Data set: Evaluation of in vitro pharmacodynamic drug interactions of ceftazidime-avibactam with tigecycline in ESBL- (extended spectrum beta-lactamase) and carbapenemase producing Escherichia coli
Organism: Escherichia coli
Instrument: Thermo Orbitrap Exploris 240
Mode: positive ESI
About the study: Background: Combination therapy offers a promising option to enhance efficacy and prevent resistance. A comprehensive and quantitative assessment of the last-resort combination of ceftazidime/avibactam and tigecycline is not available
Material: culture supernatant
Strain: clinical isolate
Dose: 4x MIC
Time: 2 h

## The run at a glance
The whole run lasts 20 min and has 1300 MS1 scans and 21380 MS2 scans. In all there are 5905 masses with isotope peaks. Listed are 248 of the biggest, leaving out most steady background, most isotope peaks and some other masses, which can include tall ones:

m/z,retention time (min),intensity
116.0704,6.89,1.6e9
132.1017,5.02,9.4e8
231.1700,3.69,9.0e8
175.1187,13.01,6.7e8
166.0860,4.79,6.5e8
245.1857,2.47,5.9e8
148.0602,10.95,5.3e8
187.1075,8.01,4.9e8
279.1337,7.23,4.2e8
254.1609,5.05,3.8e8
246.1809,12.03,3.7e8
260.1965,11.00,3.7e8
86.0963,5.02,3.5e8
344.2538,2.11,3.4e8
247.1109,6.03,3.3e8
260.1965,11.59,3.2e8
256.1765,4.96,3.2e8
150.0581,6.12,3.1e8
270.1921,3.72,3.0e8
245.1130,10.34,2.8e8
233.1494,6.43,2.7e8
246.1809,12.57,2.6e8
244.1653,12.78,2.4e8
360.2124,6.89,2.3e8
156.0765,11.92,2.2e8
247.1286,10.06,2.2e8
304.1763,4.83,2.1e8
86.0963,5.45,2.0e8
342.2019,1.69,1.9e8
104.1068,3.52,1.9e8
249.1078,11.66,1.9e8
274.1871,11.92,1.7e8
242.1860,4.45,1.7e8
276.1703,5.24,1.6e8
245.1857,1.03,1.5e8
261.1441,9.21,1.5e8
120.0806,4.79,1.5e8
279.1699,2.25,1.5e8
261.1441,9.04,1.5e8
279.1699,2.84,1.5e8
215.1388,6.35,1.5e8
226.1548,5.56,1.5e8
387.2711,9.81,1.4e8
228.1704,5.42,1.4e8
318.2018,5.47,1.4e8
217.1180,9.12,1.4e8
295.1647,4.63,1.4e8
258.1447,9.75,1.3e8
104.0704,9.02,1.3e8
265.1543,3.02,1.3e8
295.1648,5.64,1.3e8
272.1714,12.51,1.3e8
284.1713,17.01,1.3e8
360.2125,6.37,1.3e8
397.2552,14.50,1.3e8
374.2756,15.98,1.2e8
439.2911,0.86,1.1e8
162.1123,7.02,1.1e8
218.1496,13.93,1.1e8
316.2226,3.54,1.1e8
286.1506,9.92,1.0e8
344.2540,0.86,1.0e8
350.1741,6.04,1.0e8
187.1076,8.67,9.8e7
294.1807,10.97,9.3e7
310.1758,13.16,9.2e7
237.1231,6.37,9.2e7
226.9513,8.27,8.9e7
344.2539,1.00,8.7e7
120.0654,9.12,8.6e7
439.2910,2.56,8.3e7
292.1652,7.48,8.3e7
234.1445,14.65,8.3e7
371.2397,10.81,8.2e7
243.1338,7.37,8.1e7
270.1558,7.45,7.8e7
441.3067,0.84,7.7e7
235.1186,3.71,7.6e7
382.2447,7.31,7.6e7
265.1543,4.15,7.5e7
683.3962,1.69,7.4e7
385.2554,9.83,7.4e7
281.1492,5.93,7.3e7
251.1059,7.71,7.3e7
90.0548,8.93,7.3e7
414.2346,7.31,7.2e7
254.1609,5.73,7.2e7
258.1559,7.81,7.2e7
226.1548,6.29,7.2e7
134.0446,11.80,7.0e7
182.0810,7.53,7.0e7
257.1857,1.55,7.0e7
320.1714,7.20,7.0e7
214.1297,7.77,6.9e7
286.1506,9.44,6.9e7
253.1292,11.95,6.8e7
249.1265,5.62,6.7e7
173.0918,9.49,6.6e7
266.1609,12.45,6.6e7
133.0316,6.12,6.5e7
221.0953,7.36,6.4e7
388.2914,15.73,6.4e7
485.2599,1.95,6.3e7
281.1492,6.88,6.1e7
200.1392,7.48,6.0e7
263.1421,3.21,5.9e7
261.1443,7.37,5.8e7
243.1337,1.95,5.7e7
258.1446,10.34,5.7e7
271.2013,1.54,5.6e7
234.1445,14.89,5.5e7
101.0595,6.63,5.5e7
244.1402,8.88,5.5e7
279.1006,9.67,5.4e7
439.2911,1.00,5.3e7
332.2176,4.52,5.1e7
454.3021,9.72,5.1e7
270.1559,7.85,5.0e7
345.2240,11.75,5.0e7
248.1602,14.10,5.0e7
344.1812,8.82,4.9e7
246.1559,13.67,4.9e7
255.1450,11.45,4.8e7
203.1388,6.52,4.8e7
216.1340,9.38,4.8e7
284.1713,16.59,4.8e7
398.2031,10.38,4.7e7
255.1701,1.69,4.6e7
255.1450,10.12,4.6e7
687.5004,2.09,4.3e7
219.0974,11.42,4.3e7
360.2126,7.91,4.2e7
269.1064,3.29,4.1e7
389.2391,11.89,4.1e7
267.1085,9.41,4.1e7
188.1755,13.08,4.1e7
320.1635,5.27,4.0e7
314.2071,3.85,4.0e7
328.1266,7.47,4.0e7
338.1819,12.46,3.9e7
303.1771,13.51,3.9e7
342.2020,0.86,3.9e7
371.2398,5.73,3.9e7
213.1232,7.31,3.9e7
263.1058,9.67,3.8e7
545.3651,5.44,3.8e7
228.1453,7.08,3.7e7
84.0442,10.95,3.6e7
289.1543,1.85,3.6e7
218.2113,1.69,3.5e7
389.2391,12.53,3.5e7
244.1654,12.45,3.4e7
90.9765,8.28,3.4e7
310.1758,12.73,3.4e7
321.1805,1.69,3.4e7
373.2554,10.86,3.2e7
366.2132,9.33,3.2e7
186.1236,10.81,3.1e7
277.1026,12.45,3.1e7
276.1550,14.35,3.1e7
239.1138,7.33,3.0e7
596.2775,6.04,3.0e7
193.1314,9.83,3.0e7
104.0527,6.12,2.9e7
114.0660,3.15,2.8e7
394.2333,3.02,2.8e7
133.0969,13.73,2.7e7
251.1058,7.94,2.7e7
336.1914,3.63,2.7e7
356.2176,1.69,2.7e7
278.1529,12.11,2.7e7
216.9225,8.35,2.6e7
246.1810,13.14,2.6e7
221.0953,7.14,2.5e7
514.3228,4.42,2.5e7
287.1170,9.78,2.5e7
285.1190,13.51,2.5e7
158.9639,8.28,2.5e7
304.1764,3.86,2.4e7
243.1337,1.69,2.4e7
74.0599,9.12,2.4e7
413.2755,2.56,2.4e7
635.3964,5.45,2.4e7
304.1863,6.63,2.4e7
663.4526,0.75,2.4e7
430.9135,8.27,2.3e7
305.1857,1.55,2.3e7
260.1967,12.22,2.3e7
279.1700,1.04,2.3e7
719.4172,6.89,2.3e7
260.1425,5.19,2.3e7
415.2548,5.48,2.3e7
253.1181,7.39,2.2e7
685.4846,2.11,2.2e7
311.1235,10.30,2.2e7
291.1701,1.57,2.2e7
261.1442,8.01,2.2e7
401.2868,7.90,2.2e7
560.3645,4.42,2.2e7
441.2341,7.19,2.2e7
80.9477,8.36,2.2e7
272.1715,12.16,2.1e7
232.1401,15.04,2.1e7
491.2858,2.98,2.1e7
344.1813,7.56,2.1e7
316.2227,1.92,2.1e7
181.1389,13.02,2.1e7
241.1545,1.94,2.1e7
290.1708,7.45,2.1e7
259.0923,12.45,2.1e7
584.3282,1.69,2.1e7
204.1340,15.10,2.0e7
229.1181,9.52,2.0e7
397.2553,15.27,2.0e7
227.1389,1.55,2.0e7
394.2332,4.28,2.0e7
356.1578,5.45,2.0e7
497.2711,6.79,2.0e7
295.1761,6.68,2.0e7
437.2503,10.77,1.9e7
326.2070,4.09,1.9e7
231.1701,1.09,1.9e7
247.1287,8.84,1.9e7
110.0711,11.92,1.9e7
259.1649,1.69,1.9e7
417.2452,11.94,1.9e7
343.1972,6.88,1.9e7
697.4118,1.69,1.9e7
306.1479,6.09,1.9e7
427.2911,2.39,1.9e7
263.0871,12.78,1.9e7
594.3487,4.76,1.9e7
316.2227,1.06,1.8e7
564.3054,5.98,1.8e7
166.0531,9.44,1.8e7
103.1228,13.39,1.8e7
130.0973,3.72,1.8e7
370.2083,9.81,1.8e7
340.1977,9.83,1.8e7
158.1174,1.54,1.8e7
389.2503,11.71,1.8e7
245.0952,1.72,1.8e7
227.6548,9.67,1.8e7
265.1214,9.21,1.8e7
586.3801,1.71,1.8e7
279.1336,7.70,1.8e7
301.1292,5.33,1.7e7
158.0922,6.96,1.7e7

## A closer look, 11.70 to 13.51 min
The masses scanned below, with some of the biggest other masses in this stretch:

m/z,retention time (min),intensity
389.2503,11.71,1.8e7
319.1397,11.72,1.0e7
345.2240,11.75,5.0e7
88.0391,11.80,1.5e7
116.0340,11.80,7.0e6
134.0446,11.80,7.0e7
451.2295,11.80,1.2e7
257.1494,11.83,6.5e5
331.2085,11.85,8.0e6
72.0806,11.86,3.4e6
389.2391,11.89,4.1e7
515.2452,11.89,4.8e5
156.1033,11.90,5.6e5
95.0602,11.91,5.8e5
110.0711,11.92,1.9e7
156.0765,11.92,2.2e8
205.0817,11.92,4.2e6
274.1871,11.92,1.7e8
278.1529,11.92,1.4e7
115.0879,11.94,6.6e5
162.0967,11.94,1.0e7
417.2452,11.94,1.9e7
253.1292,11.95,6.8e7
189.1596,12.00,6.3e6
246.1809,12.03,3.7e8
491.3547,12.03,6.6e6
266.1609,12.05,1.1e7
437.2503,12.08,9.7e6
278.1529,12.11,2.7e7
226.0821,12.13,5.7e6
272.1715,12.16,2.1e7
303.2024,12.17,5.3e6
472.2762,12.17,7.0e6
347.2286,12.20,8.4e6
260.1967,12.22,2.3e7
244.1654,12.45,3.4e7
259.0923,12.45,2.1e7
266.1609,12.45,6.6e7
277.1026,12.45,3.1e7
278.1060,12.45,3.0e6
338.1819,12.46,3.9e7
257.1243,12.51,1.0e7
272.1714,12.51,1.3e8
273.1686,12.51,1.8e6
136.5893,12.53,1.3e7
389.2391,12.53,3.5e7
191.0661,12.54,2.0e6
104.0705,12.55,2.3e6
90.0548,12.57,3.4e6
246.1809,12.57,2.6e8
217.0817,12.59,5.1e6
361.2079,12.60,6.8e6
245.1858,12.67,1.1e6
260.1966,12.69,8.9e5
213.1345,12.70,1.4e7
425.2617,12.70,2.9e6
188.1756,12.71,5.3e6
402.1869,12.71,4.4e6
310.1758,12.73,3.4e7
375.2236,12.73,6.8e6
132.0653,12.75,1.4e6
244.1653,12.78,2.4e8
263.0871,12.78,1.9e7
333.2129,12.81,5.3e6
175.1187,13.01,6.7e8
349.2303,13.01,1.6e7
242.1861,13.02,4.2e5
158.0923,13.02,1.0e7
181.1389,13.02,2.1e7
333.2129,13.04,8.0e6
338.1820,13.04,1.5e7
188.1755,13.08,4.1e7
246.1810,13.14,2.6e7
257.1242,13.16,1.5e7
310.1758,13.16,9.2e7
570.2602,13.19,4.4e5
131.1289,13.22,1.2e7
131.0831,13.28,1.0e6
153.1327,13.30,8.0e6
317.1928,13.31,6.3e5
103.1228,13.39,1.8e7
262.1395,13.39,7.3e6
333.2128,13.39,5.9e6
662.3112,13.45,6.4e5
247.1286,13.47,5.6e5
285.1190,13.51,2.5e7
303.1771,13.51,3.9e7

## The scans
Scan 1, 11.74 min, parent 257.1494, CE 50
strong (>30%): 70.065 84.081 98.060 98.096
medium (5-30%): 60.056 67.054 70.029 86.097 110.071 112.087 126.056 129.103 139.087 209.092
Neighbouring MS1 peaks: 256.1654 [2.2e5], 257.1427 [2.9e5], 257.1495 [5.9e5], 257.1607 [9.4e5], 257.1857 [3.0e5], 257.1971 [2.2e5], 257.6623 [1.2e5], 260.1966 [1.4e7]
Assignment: Likely formula C12H20N2O4 ([M+H]+, ion C12H21N2O4+). The spectrum may be mixed.
Possible structures for C12H20N2O4 [M+H]+ (probability): 8% CCC(C)C(NC(=O)C1CCCN1C=O)C(=O)O (in silico) | 7% CC(C)CC(NC(=O)C1CCCN1C=O)C(=O)O (in silico) | 85% something else
Peaks: 67.054: C5H7+ (loss of C7H14N2O4) | 70.029: C3H4NO+ (loss of C9H17NO3) | 70.065: C4H8N+ (loss of C8H13NO4) | 84.081: C5H10N+ (loss of C7H11NO4) | 86.097: C5H12N+ (loss of C7H9NO4) | 98.060: C5H8NO+ (loss of C7H13NO3) | 98.096: C6H12N+ (loss of C6H9NO4) | 126.056: C6H8NO2+ (loss of C6H13NO2) | 129.103: C6H13N2O+ (loss of C6H8O3) | 139.087: C7H11N2O+ (loss of C5H10O3) | 209.092: C10H13N2O3+

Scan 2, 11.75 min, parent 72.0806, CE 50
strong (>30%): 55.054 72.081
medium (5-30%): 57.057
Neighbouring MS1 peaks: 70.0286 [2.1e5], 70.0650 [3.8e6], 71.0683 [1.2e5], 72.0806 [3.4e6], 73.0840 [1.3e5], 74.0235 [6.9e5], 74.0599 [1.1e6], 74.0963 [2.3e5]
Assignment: Ion formula C4H10N+; adduct and structure open.
Peaks: 55.054: C4H7+ (loss of NH3) | 72.081: precursor

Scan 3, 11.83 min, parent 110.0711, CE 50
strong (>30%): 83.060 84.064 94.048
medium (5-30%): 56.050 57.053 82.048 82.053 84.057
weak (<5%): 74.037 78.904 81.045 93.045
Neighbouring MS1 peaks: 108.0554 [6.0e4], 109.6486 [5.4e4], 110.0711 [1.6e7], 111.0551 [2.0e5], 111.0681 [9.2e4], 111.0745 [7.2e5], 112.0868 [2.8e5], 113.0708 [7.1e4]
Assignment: Ion formula C5H8N3+; adduct and structure open. May be an in-source fragment. Some main peaks are unassigned, so the spectrum may be mixed.

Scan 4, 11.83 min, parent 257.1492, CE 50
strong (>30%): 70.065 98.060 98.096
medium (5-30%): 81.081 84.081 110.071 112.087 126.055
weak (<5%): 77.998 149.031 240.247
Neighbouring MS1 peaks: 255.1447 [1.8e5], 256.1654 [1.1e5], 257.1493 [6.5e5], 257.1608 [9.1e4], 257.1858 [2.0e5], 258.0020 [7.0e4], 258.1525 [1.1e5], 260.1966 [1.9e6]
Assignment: Likely formula C12H20N2O4 ([M+H]+, ion C12H21N2O4+).
Possible structures for C12H20N2O4 [M+H]+ (probability): 8% CCC(C)C(NC(=O)C1CCCN1C=O)C(=O)O (in silico) | 7% CC(C)CC(NC(=O)C1CCCN1C=O)C(=O)O (in silico) | 85% something else
Peaks: 70.065: C4H8N+ (loss of C8H13NO4) | 77.998: C4NO+ | 84.081: C5H10N+ (loss of C7H11NO4) | 98.060: C5H8NO+ (loss of C7H13NO3) | 98.096: C6H12N+ (loss of C6H9NO4) | 126.055: C6H8NO2+ (loss of C6H13NO2)

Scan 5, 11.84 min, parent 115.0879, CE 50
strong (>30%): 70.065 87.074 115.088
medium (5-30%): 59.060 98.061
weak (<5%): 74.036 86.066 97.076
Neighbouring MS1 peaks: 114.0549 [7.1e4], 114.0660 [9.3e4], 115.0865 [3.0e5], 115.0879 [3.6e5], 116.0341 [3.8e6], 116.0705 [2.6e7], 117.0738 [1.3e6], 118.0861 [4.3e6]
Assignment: Losses from the precursor: NH3 to 98.061. Low-mass fragments fit 70.065 C4H8N+.

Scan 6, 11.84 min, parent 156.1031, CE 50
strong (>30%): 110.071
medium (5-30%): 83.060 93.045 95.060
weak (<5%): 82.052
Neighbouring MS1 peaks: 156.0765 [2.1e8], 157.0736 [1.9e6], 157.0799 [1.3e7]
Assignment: No confident match or formula. The spectrum may be mixed.

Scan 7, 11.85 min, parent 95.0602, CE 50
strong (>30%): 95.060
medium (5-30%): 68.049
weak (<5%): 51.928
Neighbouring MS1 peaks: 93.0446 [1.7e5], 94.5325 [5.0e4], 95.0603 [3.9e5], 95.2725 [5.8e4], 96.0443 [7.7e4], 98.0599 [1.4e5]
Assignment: Likely formula C5H6N2 ([M+H]+, ion C5H7N2+). This scan alone may not settle the call.
Possible structures for C5H6N2 [M+H]+ (probability): 29% 1-Vinylimidazole, C=Cn1ccnc1 | 4% 3-Pyridinamine, Nc1cccnc1 | 67% something else
Peaks: 68.049: C4H6N+ (loss of HCN) | 95.060: precursor

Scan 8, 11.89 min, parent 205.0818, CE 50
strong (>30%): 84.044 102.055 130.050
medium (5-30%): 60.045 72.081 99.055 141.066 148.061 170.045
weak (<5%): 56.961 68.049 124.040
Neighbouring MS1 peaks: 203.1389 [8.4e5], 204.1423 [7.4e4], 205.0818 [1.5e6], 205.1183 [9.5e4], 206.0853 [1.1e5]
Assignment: [M+H]+ of C7H12N2O5; a weak lead is glycyl-glutamate, NCC(=O)NC(CCC(=O)O)C(=O)O or something close to it.
Peaks: 60.045: C2H6NO+ (loss of C5H7NO4) | 72.081: C4H10N+ (loss of C3H3NO5) | 84.044: C4H6NO+ (loss of C3H7NO4) | 99.055: C4H7N2O+ (loss of C3H6O4) | 102.055: C4H8NO2+ (loss of C3H5NO3) | 124.040: C6H6NO2+ | 130.050: C5H8NO3+ (loss of C2H5NO2) | 141.066: C6H9N2O2+ (loss of CH2O2 + H2O) | 148.061: C5H10NO4+ (loss of C2H3NO) | 170.045: C7H8NO4+ (loss of H2O + NH3)

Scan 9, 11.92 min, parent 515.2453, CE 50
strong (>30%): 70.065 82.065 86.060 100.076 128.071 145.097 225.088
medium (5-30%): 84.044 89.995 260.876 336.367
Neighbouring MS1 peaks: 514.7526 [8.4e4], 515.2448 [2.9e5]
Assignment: Low-mass fragments fit 145.097 C6H13N2O2+, 100.076 C5H10NO+, 86.060 C4H8NO+, 84.044 C4H6NO+, 82.065 C5H8N+, 70.065 C4H8N+.

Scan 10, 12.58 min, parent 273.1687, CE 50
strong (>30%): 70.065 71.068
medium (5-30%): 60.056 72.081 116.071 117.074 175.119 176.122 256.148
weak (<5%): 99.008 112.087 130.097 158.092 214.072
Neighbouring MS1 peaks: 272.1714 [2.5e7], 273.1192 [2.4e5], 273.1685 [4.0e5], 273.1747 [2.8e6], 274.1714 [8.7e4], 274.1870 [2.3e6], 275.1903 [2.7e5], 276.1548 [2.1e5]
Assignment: Low-mass fragments fit 72.081 C4H10N+, 70.065 C4H8N+. The spectrum may be mixed.

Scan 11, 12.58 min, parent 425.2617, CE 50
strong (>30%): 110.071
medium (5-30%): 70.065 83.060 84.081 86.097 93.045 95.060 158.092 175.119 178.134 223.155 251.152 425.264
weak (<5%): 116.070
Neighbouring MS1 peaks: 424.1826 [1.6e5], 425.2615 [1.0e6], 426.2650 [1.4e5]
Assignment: [M+H]+ of C18H32N8O4; a weak lead is CC(C)CC(NC(=O)C(N)Cc1cnc[nH]1)C(=O)NC(CCCN=C(N)N)C(=O)O or something close to it.
Possible structures for C18H32N8O4 [M+H]+ (probability): 17% CC(C)CC(NC(=O)C(N)Cc1cnc[nH]1)C(=O)NC(CCCN=C(N)N)C(=O)O | 11% histidylisoleucylarginine, CCC(C)C(NC(=O)C(N)Cc1cnc[nH]1)C(=O)NC(CCCN=C(N)N)C(=O)O | 72% something else
Peaks: 70.065: C4H8N+ | 83.060: C4H7N2+ | 84.081: C5H10N+ | 86.097: C5H12N+ | 93.045: C5H5N2+ | 95.060: C5H7N2+ | 110.071: C5H8N3+ | 116.070: C5H10NO2+ | 158.092: C6H12N3O2+ | 175.119: C6H15N4O2+ | 178.134: C10H16N3+ | 223.155: C11H19N4O+ | 425.264: precursor

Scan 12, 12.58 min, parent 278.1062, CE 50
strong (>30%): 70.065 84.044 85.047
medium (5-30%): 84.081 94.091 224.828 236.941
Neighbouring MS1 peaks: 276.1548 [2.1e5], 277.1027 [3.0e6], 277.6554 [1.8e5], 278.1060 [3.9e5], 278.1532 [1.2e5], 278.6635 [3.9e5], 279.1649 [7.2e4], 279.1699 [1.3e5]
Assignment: Likely .gamma.-Glutamyl-L-glutamic Acid, NC(CCC(=O)NC(CCC(=O)O)C(=O)O)C(=O)O (C10H16N2O7, [M+H]+). What was isolated is the M+1 isotope of that ion.

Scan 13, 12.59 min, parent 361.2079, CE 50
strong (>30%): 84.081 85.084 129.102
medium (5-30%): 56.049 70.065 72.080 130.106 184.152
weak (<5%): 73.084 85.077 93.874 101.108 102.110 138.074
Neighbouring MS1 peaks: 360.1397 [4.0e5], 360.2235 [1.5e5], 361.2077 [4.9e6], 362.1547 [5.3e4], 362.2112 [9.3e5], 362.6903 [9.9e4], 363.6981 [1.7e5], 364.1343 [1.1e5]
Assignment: [M+H]+ of C15H28N4O6; a weak lead is Lys-Val-Asp, CC(C)C(NC(=O)C(N)CCCCN)C(=O)NC(CC(=O)O)C(=O)O or something close to it.
Possible structures for C15H28N4O6 [M+H]+ (probability): 18% Lys-Val-Asp, CC(C)C(NC(=O)C(N)CCCCN)C(=O)NC(CC(=O)O)C(=O)O | 82% something else
Peaks: 56.049: C3H6N+ | 70.065: C4H8N+ | 72.080: C4H10N+ | 84.081: C5H10N+ | 101.108: C5H13N2+ | 129.102: C6H13N2O+

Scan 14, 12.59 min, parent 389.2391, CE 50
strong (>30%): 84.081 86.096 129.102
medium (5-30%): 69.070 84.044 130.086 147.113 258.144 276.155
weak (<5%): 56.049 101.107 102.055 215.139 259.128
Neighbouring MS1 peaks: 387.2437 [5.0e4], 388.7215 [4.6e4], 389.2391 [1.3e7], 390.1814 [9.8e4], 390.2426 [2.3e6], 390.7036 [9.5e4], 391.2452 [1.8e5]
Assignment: [M+H]+ of C17H32N4O6; a weak lead is Lys-Ile-Glu, CCC(C)C(NC(=O)C(N)CCCCN)C(=O)NC(CCC(=O)O)C(=O)O or something close to it.
Possible structures for C17H32N4O6 [M+H]+ (probability): 30% Lys-Ile-Glu, CCC(C)C(NC(=O)C(N)CCCCN)C(=O)NC(CCC(=O)O)C(=O)O | 11% Lys-Leu-Glu, CC(C)CC(NC(=O)C(N)CCCCN)C(=O)NC(CCC(=O)O)C(=O)O | 59% something else
Peaks: 69.070: C5H9+ | 84.044: C4H6NO+ | 84.081: C5H10N+ | 86.096: C5H12N+ | 129.102: C6H13N2O+ | 130.086: C6H12NO2+ | 147.113: C6H15N2O2+ | 215.139: C10H19N2O3+ (loss of C7H14N2O3) | 258.144: C11H20N3O4+ (loss of C6H13NO2) | 276.155: C11H22N3O5+ (loss of C6H11NO)

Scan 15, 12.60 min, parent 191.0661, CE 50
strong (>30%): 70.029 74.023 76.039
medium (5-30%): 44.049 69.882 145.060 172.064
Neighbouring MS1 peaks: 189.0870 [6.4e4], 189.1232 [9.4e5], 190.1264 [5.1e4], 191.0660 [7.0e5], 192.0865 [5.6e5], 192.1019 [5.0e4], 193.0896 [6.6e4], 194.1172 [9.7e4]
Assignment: [M+H]+ of C6H10N2O5; best candidate, uncertain: H-ASP(GLY-OH)-OH, NC(CC(=O)NCC(=O)O)C(=O)O. Class: Carboxylic acids and derivatives.
Possible structures for C6H10N2O5 [M+H]+ (probability): 57% H-ASP(GLY-OH)-OH, NC(CC(=O)NCC(=O)O)C(=O)O | 8% NC(CC(=O)O)C(=O)NCC(=O)O | 35% something else
Peaks: 44.049: C2H6N+ (loss of C4H5NO5) | 70.029: C3H4NO+ (loss of C3H7NO4) | 74.023: C2H4NO2+ (loss of C4H7NO3) | 76.039: C2H6NO2+ (loss of C4H5NO3) | 145.060: C5H9N2O3+ (loss of CH2O2)

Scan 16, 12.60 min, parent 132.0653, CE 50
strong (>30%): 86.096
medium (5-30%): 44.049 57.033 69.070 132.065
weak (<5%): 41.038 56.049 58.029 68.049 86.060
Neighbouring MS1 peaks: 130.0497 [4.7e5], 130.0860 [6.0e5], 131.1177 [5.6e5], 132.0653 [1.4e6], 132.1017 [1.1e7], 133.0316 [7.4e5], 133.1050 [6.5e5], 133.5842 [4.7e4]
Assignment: Ion formula C5H10NO3+; adduct and structure open. Some main peaks are unassigned, so the spectrum may be mixed. The spectrum may be mixed.

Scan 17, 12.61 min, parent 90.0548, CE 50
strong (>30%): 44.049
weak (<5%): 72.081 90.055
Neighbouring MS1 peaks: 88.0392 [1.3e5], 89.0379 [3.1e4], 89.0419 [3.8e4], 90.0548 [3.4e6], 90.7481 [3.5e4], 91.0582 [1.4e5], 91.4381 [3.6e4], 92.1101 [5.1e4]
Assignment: [M+H]+ of C3H7NO2; best candidate, uncertain: Alanine, CC(N)C(=O)O.
Possible structures for C3H7NO2 [M+H]+ (probability): 51% Alanine, CC(N)C(=O)O | 13% Sarcosine, CNCC(=O)O | 36% something else
Peaks: 44.049: C2H6N+ (loss of CH2O2) | 90.055: precursor

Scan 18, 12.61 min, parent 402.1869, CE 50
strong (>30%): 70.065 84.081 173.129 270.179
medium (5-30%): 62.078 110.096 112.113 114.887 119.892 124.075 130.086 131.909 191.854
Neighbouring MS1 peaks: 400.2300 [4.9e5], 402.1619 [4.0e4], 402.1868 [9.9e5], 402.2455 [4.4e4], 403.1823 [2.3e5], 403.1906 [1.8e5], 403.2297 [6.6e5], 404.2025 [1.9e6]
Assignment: Low-mass fragments fit 173.129 C8H17N2O2+, 130.086 C6H12NO2+, 110.096 C7H12N+, 84.081 C5H10N+, 70.065 C4H8N+.

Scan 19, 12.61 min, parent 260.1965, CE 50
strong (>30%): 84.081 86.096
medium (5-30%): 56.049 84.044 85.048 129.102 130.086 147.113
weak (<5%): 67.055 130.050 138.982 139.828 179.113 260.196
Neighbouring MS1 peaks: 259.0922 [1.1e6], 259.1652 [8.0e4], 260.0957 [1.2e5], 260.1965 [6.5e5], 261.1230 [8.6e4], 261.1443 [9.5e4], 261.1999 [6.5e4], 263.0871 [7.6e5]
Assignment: [M+H]+ of C12H25N3O3; a weak lead is H-Lys-Leu-OH, CC(C)CC(NC(=O)C(N)CCCCN)C(=O)O or something close to it.
Peaks: 56.049: C3H6N+ | 84.044: C4H6NO+ (loss of C8H20N2O2) | 84.081: C5H10N+ (loss of C7H16N2O3) | 86.096: C5H12N+ (loss of C7H14N2O3) | 129.102: C6H13N2O+ (loss of C6H13NO2) | 130.086: C6H12NO2+ (loss of C6H14N2O) | 147.113: C6H15N2O2+ (loss of C6H11NO) | 260.196: precursor

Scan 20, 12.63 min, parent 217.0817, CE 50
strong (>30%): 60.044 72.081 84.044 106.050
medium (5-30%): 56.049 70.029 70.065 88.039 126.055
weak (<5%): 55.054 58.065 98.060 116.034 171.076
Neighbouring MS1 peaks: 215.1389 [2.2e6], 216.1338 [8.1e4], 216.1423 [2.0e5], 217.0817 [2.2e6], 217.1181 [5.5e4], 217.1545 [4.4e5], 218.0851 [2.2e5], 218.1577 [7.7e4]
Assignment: [M+H]+ of C8H12N2O5; a weak lead is O=C1CCC(C(=O)NC(CO)C(=O)O)N1 or something close to it.
Possible structures (probability): 46% O=C1CCC(C(=O)NC(CO)C(=O)O)N1 as [M+H]+ | 9% H-glu-ser-oh, NC(CCC(=O)O)C(=O)NC(CO)C(=O)O as [M+H-H2O]+ | 45% something else
Peaks: 55.054: C4H7+ (loss of C4H6N2O5) | 56.049: C3H6N+ (loss of C5H7NO5) | 60.044: C2H6NO+ (loss of C6H7NO4) | 70.029: C3H4NO+ (loss of C5H9NO4) | 70.065: C4H8N+ (loss of C4H5NO5) | 72.081: C4H10N+ (loss of C4H3NO5) | 84.044: C4H6NO+ (loss of C4H7NO4) | 88.039: C3H6NO2+ (loss of C5H7NO3) | 106.050: C3H8NO3+ (loss of C5H5NO2) | 116.034: C4H6NO3+ (loss of C4H7NO2) | 126.055: C6H8NO2+ (loss of C2H5NO3)

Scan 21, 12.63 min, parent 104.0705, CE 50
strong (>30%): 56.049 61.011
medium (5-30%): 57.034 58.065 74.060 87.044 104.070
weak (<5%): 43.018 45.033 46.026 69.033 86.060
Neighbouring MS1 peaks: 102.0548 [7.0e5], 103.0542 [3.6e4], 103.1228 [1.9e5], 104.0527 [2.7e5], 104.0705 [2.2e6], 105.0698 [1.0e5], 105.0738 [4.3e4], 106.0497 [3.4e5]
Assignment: Likely formula C4H9NO2 ([M+H]+, ion C4H10NO2+).
Possible structures for C4H9NO2 [M+H]+ (probability): 11% (3-aminooxetan-3-yl)methanol, NC1(CO)COC1 | 89% something else
Peaks: 56.049: C3H6N+ (loss of CH4O2) | 57.034: C3H5O+ (loss of CH5NO) | 58.065: C3H8N+ (loss of CH2O2) | 74.060: C3H8NO+ (loss of CH2O) | 86.060: C4H8NO+ (loss of H2O) | 87.044: C4H7O2+ (loss of NH3) | 104.070: precursor

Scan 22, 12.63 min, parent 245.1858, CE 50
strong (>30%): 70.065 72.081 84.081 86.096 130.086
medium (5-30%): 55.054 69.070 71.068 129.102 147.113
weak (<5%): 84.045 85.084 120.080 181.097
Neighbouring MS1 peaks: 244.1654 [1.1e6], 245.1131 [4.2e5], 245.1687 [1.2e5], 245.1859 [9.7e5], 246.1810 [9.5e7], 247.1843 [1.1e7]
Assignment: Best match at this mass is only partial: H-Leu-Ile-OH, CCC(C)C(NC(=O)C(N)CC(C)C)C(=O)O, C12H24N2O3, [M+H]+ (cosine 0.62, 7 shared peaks). Low-mass fragments fit 147.113 C6H15N2O2+, 130.086 C6H12NO2+, 129.102 C6H13N2O+, 86.096 C5H12N+, 84.081 C5H10N+, 72.081 C4H10N+, 70.065 C4H8N+, 69.070 C5H9+, 55.054 C4H7+.

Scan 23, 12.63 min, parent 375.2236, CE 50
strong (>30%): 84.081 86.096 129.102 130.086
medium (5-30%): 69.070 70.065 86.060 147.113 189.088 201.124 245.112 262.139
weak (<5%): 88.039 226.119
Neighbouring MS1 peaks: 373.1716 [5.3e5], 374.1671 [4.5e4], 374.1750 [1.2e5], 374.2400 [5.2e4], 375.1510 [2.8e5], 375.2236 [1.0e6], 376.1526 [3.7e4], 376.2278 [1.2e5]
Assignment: Likely formula C16H30N4O6 ([M+H]+, ion C16H31N4O6+).
Possible structures for C16H30N4O6 [M+H]+ (probability): 24% isoleucylaspartyllysine, CCC(C)C(N)C(=O)NC(CC(=O)O)C(=O)NC(CCCCN)C(=O)O | 7% leucylaspartyllysine, CC(C)CC(N)C(=O)NC(CC(=O)O)C(=O)NC(CCCCN)C(=O)O | 69% something else
Peaks: 69.070: C5H9+ | 70.065: C4H8N+ | 84.081: C5H10N+ | 86.060: C4H8NO+ | 86.096: C5H12N+ | 88.039: C3H6NO2+ | 129.102: C6H13N2O+ | 130.086: C6H12NO2+ | 147.113: C6H15N2O2+ | 201.124: C9H17N2O3+ (loss of C7H14N2O3) | 226.119: C10H16N3O3+ (loss of C6H15NO3) | 245.112: C10H17N2O5+ (loss of C6H14N2O) | 262.139: C10H20N3O5+ (loss of C6H11NO)

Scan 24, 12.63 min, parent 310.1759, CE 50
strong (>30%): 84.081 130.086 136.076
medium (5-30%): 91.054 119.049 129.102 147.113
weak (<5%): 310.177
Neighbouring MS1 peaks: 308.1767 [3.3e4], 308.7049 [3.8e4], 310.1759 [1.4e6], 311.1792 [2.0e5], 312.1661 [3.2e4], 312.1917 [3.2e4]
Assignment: Likely tyrosyllysine, NCCCCC(NC(=O)C(N)Cc1ccc(O)cc1)C(=O)O or a close isomer (C15H23N3O4, [M+H]+).
Peaks: 84.081: C5H10N+ | 91.054: C7H7+ | 119.049: C8H7O+ (loss of C7H17N3O3) | 129.102: C6H13N2O+ (loss of C9H11NO3) | 130.086: C6H12NO2+ (loss of C9H12N2O2) | 136.076: C8H10NO+ (loss of C7H14N2O3) | 147.113: C6H15N2O2+ (loss of C9H9NO2) | 310.177: precursor

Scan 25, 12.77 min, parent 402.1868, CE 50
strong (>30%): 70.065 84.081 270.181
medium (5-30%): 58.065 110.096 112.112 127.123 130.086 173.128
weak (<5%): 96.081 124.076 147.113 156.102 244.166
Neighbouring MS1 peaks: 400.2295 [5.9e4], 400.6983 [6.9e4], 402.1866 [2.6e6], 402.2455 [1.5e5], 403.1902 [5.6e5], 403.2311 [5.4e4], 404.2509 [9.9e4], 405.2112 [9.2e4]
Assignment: Tentative formulas, best first: C17H28N3O8+, score 0.86. If right, neutral C17H27N3O8, [M+H]+. If C17H28N3O8+: fragment formulas: 270.181 C13H24N3O3+, 173.128 C8H17N2O2+, 156.102 C8H14NO2+, 147.113 C6H15N2O2+, 130.086 C6H12NO2+, 127.123 C7H15N2+, 124.076 C7H10NO+, 112.112 C7H14N+, 110.096 C7H12N+, 84.081 C5H10N+, 70.065 C4H8N+, 58.065 C3H8N+.

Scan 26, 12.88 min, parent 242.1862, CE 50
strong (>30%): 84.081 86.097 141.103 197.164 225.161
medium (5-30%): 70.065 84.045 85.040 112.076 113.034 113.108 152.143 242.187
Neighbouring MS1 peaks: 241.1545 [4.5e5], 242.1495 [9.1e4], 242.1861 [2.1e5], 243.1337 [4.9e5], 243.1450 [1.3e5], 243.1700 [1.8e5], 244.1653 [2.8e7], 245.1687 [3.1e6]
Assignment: Likely formula C12H23N3O2 ([M+H]+, ion C12H24N3O2+).
Possible structures for C12H23N3O2 [M+H]+ (probability): 34% 3-(4-aminobutyl)-6-(2-methylpropyl)piperazine-2,5-dione, CC(C)CC1NC(=O)C(CCCCN)NC1=O | 12% 3-(4-aminobutyl)-6-[(2S)-butan-2-yl]piperazine-2,5-dione, CCC(C)C1NC(=O)C(CCCCN)NC1=O (in silico) | 54% something else
Peaks: 70.065: C4H8N+ (loss of C8H16N2O2) | 84.045: C4H6NO+ (loss of C8H18N2O) | 84.081: C5H10N+ (loss of C7H14N2O2) | 85.040: C3H5N2O+ (loss of C9H19NO) | 86.097: C5H12N+ (loss of C7H12N2O2) | 112.076: C6H10NO+ (loss of C6H14N2O) | 113.034: C4H5N2O2+ (loss of C8H19N) | 113.108: C6H13N2+ (loss of C6H11NO2) | 141.103: C7H13N2O+ (loss of C5H11NO) | 152.143: C10H18N+ (loss of C2H6N2O2) | 197.164: C11H21N2O+ (loss of CH3NO) | 242.187: precursor

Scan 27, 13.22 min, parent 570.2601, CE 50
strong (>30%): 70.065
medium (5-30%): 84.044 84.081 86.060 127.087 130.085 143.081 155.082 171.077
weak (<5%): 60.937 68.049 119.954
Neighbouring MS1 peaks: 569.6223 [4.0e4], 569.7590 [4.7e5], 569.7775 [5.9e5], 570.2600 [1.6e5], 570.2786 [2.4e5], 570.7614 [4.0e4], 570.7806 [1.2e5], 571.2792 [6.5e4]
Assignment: Tentative formulas, best first: C28H41N3NaO6S+, score 0.11. Low-mass fragments fit 155.082 C7H11N2O2+, 143.081 C6H11N2O2+, 127.087 C6H11N2O+, 86.060 C4H8NO+, 84.081 C5H10N+, 84.044 C4H6NO+, 70.065 C4H8N+. The spectrum may be mixed.

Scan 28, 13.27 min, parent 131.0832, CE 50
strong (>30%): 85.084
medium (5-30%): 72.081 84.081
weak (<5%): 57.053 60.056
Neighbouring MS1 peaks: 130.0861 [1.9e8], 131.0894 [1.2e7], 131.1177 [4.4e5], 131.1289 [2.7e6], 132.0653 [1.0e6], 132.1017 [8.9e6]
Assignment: Low-mass fragments fit 84.081 C5H10N+, 72.081 C4H10N+. The spectrum may be mixed.

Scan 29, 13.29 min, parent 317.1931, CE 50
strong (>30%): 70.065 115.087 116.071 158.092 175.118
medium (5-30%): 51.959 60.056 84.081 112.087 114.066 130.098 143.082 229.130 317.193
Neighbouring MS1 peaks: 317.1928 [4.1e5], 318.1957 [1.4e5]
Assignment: Low-mass fragments fit 158.092 C6H12N3O2+, 143.082 C6H11N2O2+, 130.098 C5H12N3O+, 116.071 C5H10NO2+, 115.087 C5H11N2O+, 114.066 C4H8N3O+, 112.087 C5H10N3+, 84.081 C5H10N+, 70.065 C4H8N+.

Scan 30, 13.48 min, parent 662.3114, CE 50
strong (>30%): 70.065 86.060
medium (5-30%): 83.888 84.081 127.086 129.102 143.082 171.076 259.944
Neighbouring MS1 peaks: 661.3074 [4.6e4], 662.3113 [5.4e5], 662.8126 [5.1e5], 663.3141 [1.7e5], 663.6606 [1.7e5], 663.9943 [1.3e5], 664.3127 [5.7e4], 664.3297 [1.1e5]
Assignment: Low-mass fragments fit 129.102 C6H13N2O+, 127.086 C6H11N2O+, 86.060 C4H8NO+, 84.081 C5H10N+, 70.065 C4H8N+.

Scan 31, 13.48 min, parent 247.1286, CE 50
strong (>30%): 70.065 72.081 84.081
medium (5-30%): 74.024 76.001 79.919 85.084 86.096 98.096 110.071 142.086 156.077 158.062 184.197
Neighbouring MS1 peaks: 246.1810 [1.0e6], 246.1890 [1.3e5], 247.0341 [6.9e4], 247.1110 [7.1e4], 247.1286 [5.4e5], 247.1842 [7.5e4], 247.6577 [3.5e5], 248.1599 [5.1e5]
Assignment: Ion formula probably C10H19N2O5+.
Peaks: 70.065: C4H8N+ (loss of C6H11NO5) | 72.081: C4H10N+ (loss of C6H9NO5) | 74.024: C2H4NO2+ (loss of C8H15NO3) | 84.081: C5H10N+ (loss of C5H9NO5) | 86.096: C5H12N+ (loss of C5H7NO5) | 98.096: C6H12N+ (loss of C4H7NO5) | 142.086: C7H12NO2+ (loss of C3H7NO3)

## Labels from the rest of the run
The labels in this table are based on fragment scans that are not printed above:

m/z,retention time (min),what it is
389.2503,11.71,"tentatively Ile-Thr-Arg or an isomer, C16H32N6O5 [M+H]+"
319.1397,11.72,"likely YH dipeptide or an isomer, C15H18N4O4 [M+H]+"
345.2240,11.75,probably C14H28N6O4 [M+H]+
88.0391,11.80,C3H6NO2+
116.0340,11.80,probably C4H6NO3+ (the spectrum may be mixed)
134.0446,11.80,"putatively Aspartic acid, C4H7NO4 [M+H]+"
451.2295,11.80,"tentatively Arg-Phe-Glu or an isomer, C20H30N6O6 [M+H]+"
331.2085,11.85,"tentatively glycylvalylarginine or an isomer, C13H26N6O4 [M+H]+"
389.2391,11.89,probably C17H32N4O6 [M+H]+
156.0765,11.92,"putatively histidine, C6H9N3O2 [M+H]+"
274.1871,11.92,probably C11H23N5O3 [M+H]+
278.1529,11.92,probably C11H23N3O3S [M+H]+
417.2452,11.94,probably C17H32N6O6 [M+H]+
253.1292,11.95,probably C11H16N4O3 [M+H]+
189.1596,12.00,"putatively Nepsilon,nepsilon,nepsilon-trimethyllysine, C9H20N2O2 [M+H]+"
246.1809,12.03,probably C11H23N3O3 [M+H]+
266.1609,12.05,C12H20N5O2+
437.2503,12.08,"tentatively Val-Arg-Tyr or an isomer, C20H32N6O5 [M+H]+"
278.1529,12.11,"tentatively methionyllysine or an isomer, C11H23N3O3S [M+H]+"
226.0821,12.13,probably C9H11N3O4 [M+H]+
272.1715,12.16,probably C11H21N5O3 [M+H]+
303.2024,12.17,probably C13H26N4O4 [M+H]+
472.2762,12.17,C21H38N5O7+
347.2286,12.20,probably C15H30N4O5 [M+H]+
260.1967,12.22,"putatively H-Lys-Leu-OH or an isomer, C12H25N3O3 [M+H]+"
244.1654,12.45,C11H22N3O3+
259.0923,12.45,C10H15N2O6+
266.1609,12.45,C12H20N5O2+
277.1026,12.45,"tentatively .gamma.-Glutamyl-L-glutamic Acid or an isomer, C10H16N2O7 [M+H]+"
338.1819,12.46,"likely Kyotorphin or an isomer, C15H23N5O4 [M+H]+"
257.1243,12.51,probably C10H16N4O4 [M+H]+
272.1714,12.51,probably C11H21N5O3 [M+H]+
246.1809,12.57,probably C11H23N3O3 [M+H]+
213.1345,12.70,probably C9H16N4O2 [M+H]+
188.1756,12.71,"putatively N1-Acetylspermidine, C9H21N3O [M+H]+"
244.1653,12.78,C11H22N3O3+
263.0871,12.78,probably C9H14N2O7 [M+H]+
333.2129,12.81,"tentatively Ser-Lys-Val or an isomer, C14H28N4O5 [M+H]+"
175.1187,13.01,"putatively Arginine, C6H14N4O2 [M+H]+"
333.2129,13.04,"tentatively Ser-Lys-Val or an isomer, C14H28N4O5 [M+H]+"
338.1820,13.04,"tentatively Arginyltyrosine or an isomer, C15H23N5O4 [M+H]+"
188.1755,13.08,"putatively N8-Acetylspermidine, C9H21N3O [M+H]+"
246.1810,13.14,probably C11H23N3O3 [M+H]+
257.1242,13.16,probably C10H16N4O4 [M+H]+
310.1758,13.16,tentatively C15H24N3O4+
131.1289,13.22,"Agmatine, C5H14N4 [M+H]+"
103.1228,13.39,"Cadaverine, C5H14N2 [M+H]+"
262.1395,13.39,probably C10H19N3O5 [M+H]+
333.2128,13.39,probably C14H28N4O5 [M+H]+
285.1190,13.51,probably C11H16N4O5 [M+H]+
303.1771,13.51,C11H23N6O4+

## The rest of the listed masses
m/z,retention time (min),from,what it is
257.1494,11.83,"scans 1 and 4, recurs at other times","probably C12H20N2O4 [M+H]+ (the spectrum may be mixed) (perhaps background, or a peak's tail)"
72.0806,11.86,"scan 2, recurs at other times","C4H10N+ (perhaps background, or a peak's tail)"
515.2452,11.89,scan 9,no label
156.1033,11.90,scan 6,no label
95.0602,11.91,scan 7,probably C5H6N2 [M+H]+
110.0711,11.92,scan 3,probably C5H8N3+ (the spectrum may be mixed)
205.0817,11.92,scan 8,"tentatively glycyl-glutamate or an isomer, C7H12N2O5 [M+H]+"
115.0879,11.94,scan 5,no label
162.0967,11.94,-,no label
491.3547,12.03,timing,probably [2M+H]+ of the molecule that gives 246.1809 (C11H23N3O3)
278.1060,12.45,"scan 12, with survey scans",probably an isotope peak of 277.1026
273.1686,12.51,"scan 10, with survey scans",probably an isotope peak of 272.1714
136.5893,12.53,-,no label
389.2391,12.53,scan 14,"tentatively Lys-Ile-Glu or an isomer, C17H32N4O6 [M+H]+"
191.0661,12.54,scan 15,"tentatively H-ASP(GLY-OH)-OH, C6H10N2O5 [M+H]+"
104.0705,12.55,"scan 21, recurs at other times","probably C4H9NO2 [M+H]+ (perhaps background, or a peak's tail)"
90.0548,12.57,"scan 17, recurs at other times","tentatively Alanine, C3H7NO2 [M+H]+ (perhaps background, or a peak's tail)"
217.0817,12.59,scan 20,"tentatively O=C1CCC(C(=O)NC(CO)C(=O)O)N1 or an isomer, C8H12N2O5 [M+H]+"
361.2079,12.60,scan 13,"tentatively Lys-Val-Asp or an isomer, C15H28N4O6 [M+H]+"
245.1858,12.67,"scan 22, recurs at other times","no label (perhaps background, or a peak's tail)"
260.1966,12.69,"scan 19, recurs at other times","tentatively H-Lys-Leu-OH or an isomer, C12H25N3O3 [M+H]+ (perhaps background, or a peak's tail)"
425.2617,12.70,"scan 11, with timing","tentatively CC(C)CC(NC(=O)C(N)Cc1cnc[nH]1)C(=O)NC(CCCN=C(N)N)C(=O)O or an isomer, C18H32N8O4 [M+H]+, though it may just be [2M+H]+ of the molecule that gives 213.1345 (C9H16N4O2)"
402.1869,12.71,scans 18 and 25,no label
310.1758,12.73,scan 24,"likely tyrosyllysine or an isomer, C15H23N3O4 [M+H]+"
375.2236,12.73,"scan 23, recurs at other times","probably C16H30N4O6 [M+H]+ (perhaps background, or a peak's tail)"
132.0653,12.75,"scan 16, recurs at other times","probably C5H10NO3+ (the spectrum may be mixed) (perhaps background, or a peak's tail)"
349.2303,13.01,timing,probably [2M+H]+ of the molecule that gives 175.1187 (putatively Arginine)
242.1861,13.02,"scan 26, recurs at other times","probably C12H23N3O2 [M+H]+ (perhaps background, or a peak's tail)"
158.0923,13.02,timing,probably [M+H-NH3]+ of the molecule that gives 175.1187 (putatively Arginine)
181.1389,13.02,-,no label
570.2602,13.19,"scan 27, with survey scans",probably an isotope peak of 569.7593
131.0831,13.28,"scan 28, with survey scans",probably an isotope peak of 130.0860
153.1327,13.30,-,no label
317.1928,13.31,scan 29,no label
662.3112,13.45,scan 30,no label
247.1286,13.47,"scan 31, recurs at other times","tentatively C10H19N2O5+ (perhaps background, or a peak's tail)"

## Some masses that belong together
- At 12.03 min, 2 masses probably come from one molecule, C11H23N3O3: 246.1809 [M+H]+ and 491.3547 [2M+H]+.
- At 13.01 min, 3 masses probably come from one molecule, putatively Arginine (C6H14N4O2): 175.1187 [M+H]+, 349.2303 [2M+H]+ and 158.0923 [M+H-NH3]+.